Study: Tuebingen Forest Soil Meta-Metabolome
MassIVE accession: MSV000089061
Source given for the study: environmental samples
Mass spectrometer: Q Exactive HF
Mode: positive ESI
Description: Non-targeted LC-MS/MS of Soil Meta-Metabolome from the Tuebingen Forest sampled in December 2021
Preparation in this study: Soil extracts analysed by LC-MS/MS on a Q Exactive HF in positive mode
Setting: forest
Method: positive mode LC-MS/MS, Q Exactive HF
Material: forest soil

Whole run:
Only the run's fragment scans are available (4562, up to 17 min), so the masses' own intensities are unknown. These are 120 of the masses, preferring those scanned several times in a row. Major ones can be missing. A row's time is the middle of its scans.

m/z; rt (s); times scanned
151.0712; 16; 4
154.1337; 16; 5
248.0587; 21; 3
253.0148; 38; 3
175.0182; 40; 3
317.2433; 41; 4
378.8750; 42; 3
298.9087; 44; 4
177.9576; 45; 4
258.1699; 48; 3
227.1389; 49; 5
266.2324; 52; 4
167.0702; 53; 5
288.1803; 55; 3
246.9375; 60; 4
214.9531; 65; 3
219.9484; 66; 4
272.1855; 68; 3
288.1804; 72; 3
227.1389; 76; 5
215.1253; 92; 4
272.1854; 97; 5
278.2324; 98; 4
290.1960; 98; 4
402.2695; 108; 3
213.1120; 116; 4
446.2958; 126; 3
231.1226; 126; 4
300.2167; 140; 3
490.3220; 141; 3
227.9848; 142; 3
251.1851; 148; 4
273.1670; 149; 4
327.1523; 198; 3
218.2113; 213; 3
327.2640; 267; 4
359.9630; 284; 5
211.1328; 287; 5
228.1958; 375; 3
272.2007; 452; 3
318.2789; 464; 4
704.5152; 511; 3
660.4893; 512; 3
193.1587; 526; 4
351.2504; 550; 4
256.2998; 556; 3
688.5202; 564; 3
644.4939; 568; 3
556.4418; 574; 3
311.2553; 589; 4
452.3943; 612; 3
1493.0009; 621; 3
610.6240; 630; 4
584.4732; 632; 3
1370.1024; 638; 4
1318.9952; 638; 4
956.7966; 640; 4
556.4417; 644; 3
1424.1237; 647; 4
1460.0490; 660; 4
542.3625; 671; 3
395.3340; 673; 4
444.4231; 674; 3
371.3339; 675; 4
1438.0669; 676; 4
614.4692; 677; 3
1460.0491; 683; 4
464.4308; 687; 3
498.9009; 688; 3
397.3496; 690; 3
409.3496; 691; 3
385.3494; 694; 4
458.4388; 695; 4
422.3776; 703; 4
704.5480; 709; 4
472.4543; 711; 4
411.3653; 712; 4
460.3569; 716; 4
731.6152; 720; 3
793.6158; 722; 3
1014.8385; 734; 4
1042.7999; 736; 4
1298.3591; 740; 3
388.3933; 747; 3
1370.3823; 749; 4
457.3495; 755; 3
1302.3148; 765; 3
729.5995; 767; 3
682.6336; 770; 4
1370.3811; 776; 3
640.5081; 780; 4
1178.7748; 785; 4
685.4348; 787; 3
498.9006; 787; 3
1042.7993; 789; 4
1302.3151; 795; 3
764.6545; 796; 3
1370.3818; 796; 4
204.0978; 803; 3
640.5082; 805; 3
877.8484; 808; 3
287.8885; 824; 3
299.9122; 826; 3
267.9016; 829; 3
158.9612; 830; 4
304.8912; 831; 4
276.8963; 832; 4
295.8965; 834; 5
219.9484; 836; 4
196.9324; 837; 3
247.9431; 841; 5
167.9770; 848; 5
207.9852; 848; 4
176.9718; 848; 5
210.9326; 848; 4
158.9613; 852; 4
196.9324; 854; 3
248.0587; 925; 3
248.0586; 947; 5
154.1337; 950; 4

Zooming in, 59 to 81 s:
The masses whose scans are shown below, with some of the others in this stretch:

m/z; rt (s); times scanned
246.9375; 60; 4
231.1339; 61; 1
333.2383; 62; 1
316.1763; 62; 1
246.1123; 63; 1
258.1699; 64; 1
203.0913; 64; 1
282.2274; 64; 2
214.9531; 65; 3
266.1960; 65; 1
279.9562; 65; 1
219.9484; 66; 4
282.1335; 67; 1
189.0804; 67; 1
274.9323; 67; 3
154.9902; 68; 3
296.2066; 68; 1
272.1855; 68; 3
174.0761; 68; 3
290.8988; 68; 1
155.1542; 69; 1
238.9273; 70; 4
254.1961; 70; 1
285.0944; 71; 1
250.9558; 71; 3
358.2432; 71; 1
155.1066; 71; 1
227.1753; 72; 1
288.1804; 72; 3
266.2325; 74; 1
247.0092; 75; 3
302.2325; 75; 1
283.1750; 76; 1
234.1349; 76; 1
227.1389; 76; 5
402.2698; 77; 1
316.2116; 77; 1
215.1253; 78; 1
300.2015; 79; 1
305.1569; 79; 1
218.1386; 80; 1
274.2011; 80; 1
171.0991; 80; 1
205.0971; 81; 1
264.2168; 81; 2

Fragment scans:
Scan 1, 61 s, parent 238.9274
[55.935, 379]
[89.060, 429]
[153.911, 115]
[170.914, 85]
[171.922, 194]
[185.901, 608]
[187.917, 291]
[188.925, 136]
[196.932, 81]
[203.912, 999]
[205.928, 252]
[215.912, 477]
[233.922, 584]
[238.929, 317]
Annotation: Likely iron adduct ion: FeC4H6NO5Cl+.

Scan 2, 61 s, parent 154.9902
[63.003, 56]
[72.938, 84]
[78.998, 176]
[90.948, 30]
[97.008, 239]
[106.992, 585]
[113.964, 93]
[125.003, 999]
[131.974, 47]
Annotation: Likely iron adduct ion: FeC4H7N2O+. A better scan would help confirm this.

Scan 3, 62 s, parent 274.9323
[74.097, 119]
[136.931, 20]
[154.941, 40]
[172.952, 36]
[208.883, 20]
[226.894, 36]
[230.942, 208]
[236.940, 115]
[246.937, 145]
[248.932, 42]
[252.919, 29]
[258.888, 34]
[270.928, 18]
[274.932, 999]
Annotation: Likely inorganic or metal-containing ion.

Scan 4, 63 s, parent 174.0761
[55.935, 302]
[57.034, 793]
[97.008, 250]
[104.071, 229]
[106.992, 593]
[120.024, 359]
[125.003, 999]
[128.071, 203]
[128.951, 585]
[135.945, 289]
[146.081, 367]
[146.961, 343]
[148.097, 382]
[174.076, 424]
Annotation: Ion formula probably C7H12NO4+. Much of the strong signal is not assigned to this ion.

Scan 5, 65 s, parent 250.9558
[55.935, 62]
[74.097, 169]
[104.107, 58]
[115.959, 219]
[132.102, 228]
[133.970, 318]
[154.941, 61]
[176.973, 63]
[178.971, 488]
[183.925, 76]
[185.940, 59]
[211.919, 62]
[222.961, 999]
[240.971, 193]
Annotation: Likely inorganic or metal-containing ion.

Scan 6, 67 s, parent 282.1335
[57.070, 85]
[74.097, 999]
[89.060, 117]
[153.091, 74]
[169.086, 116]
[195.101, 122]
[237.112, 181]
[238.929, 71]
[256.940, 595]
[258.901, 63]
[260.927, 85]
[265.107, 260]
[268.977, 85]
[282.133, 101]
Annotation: Ion formula probably C14H20NO5+.
Peaks:
m/z 57.070 C4H9+
m/z 74.097 C4H12N+
m/z 89.060 C4H9O2+ loss of C10H11NO3
m/z 153.091 C9H13O2+ loss of C5H7NO3
m/z 169.086 C9H13O3+ loss of C5H7NO2
m/z 282.133 C14H20NO5+ (precursor)

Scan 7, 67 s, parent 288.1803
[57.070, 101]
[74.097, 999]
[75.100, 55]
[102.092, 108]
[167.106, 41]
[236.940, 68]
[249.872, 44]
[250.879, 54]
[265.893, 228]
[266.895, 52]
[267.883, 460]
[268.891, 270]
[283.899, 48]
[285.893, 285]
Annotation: The ion is C14H26NO5+. Much of the strong signal is not assigned to this ion.

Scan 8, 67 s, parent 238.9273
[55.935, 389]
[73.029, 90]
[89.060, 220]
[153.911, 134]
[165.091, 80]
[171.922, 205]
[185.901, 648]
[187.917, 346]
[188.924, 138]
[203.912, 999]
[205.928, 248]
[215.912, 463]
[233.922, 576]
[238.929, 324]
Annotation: Likely iron adduct ion: FeC4H6NO5Cl+.

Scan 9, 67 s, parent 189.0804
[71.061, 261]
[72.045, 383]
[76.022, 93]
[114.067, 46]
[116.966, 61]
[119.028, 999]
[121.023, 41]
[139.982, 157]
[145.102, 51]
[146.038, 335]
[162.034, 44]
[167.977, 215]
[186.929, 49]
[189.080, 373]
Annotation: Ion formula probably C6H13N4OS+. The call may need more than this one scan.
Candidates for C6H12N4OS [M+H]+, with the chance of each:
CN(C)c1nsc(OCCN)n1 (in silico), p=0.10
other, p=0.90
Peaks:
m/z 71.061 C3H7N2+ loss of C3H6N2OS
m/z 72.045 C3H6NO+ loss of C3H7N3S
m/z 76.022 C2H6NS+ loss of C4H7N3O
m/z 114.067 C4H8N3O+ loss of C2H5NS
m/z 119.028 C3H7N2OS+ loss of C3H6N2
m/z 146.038 C4H8N3OS+ loss of C2H5N
m/z 189.080 C6H13N4OS+ (precursor)

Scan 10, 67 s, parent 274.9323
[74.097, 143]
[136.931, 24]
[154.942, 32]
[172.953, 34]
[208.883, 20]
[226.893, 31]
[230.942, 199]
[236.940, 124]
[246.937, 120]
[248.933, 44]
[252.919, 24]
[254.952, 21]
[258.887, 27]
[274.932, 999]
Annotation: Likely inorganic or metal-containing ion.

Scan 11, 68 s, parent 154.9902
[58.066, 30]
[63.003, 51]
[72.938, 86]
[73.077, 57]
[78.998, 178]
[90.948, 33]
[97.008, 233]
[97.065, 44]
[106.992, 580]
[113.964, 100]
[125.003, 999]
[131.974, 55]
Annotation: Likely iron adduct ion: FeC4H7N2O+. A better scan would help confirm this.

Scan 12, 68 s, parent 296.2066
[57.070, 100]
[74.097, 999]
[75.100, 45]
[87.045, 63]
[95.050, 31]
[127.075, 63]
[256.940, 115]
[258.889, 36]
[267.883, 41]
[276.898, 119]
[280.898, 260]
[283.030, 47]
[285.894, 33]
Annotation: Candidate ion formulas, none certain: C13H30NO6+, score 0.34. Low-mass fragments fit 87.045 C4H7O2+, 74.097 C4H12N+, 57.070 C4H9+.

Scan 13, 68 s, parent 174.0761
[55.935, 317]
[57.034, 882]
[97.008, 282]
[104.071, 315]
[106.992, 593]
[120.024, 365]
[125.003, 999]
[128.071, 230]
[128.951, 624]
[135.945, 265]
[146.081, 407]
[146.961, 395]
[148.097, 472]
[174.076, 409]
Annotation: Ion formula probably C7H12NO4+. Much of the strong signal is not assigned to this ion.

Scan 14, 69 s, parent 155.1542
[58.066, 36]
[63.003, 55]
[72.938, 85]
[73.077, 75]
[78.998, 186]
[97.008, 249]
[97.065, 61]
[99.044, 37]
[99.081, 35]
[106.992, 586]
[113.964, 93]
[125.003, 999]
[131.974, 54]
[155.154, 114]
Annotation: Ion formula probably C9H19N2+. The call may need more than this one scan. Much of the strong signal is not assigned to this ion.

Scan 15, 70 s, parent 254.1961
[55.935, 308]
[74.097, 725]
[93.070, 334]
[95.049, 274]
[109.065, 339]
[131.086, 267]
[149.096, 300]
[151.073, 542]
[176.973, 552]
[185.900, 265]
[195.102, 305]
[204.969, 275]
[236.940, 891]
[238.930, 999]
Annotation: Low-mass fragments fit 74.097 C4H12N+.

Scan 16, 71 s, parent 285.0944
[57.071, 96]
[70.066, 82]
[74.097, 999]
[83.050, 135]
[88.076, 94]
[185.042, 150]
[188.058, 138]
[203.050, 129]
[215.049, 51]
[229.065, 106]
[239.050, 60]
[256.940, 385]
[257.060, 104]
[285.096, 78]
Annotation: Low-mass fragments fit 83.050 C5H7O+, 74.097 C4H12N+, 70.066 C4H8N+, 57.071 C4H9+.

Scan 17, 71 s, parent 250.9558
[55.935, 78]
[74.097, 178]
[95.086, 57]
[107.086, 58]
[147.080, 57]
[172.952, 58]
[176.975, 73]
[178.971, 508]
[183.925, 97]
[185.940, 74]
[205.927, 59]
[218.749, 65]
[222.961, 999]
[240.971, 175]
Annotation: Likely inorganic or metal-containing ion. A better scan would help confirm this.

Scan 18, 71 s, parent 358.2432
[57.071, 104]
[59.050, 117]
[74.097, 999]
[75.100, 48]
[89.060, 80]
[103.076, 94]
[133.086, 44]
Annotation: Ion formula probably C15H36NO8+. Class: Organooxygen compounds.
Peaks:
m/z 57.071 C4H9+
m/z 59.050 C3H7O+
m/z 89.060 C4H9O2+
m/z 103.076 C5H11O2+
m/z 133.086 C6H13O3+

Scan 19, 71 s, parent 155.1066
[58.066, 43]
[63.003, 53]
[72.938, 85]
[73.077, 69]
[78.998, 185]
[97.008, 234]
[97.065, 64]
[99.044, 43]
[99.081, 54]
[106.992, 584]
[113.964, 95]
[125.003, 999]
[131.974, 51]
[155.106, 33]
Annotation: Ion C9H15O2+, likely [M+H]+ of C9H14O2; structure open. Much of the strong signal is not assigned to this ion.

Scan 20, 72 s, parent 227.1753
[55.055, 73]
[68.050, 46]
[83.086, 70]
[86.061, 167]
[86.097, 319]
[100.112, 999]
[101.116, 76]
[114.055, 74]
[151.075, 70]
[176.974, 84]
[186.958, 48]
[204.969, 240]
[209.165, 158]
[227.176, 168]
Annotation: Ion C12H23N2O2+, likely [M+H]+ of C12H22N2O2; structure open.
Candidates for C12H22N2O2 [M+H]+, with the chance of each:
Cyclo(L-leucyl-leucyl), CC(C)CC1NC(=O)C(CC(C)C)NC1=O, p=0.11
Cyclo-(Leu-Ile), CCC(C)C1N=C(O)C(CC(C)C)N=C1O, p=0.04
cyclo(L-isoleucyl-isoleucyl), CCC(C)C1NC(=O)C(C(C)CC)NC1=O, p=0.03
other, p=0.82
Peaks:
m/z 55.055 C4H7+ loss of C8H16N2O2
m/z 68.050 C4H6N+ loss of C8H17NO2
m/z 83.086 C6H11+ loss of C6H12N2O2
m/z 86.061 C4H8NO+ loss of C8H15NO
m/z 86.097 C5H12N+ loss of C7H11NO2
m/z 100.112 C6H14N+ loss of C6H9NO2
m/z 114.055 C5H8NO2+ loss of C7H15N
m/z 209.165 C12H21N2O+ loss of H2O
m/z 227.176 C12H23N2O2+ (precursor)

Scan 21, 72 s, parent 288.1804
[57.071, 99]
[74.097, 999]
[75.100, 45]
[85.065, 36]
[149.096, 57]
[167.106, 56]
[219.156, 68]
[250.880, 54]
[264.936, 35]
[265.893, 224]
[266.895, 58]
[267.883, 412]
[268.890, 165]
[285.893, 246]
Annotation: The ion is C14H26NO5+. Much of the strong signal is not assigned to this ion.

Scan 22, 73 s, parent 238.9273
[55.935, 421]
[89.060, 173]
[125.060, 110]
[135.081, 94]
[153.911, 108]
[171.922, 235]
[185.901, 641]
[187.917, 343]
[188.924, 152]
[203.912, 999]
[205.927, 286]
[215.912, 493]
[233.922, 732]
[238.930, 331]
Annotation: Likely iron adduct ion: FeC4H6NO5Cl+.

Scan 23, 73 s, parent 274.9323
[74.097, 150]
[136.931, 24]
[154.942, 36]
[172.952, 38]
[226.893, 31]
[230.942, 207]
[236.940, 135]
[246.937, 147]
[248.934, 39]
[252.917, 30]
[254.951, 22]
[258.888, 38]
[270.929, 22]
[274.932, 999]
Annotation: Likely inorganic or metal-containing ion.

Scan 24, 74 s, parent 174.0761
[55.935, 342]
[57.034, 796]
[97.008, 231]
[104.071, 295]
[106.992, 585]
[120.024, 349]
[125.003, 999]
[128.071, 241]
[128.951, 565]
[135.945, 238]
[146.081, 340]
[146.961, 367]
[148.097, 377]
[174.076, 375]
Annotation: Ion formula probably C7H12NO4+. Much of the strong signal is not assigned to this ion.

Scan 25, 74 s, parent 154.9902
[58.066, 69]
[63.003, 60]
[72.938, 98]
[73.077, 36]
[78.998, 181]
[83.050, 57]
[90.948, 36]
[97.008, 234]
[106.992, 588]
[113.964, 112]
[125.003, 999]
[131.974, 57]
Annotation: Likely iron adduct ion: FeC4H7N2O+. A better scan would help confirm this.

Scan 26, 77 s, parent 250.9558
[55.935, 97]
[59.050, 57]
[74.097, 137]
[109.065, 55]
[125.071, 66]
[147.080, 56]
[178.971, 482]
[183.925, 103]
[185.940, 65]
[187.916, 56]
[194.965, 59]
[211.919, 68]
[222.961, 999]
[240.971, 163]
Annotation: Likely inorganic or metal-containing ion. A better scan would help confirm this.

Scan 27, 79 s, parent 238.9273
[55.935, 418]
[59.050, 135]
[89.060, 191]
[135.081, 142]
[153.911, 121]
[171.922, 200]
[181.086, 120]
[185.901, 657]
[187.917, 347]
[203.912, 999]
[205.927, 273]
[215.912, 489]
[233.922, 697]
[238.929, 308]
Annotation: Likely iron adduct ion: FeC4H6NO5Cl+.

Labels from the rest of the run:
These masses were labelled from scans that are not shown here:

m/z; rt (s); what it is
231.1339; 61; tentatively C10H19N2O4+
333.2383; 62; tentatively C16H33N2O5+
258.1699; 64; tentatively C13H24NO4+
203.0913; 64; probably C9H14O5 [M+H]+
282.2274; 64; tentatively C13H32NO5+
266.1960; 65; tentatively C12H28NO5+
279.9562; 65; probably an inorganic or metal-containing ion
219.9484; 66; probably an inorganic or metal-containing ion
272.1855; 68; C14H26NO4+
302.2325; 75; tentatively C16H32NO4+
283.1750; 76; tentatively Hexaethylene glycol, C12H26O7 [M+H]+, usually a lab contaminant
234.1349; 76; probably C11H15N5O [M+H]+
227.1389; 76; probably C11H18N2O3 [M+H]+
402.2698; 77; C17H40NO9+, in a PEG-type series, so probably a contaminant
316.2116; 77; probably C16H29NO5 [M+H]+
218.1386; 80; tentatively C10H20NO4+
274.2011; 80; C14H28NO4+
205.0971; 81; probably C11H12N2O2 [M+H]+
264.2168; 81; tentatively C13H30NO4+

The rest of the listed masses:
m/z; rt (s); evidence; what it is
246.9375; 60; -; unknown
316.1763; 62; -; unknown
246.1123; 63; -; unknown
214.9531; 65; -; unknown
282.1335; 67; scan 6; tentatively C14H20NO5+
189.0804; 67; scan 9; tentatively C6H13N4OS+
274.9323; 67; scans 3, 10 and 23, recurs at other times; probably an inorganic or metal-containing ion (perhaps background, or a peak's tail)
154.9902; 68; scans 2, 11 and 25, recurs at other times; probably an iron adduct ion (perhaps background, or a peak's tail)
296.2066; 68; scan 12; unknown
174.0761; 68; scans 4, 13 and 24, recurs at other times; tentatively C7H12NO4+ (the spectrum may be mixed) (perhaps background, or a peak's tail)
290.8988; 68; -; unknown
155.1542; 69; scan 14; tentatively C9H19N2+ (the spectrum may be mixed)
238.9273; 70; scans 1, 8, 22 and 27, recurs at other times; probably an iron adduct ion (perhaps background, or a peak's tail)
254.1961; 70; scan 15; unknown
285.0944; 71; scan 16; unknown
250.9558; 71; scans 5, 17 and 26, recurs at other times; probably an inorganic or metal-containing ion (perhaps background, or a peak's tail)
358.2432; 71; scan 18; tentatively C15H36NO8+, in a PEG-type series, so probably a contaminant
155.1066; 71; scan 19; probably C9H14O2 [M+H]+ (the spectrum may be mixed)
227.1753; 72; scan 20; probably C12H22N2O2 [M+H]+
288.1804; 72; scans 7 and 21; probably C14H26NO5+ (the spectrum may be mixed)
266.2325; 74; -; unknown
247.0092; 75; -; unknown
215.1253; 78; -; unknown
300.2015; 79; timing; probably [M+NH4]+ of the molecule that gives 283.1750 (tentatively Hexaethylene glycol), usually a lab contaminant
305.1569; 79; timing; probably [M+Na]+ of the molecule that gives 283.1750 (tentatively Hexaethylene glycol), usually a lab contaminant
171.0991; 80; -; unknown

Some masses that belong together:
- At 76 s, 3 masses probably come from one molecule, tentatively Hexaethylene glycol (C12H26O7), usually a lab contaminant: 283.1750 [M+H]+, 305.1569 [M+Na]+ and 300.2015 [M+NH4]+.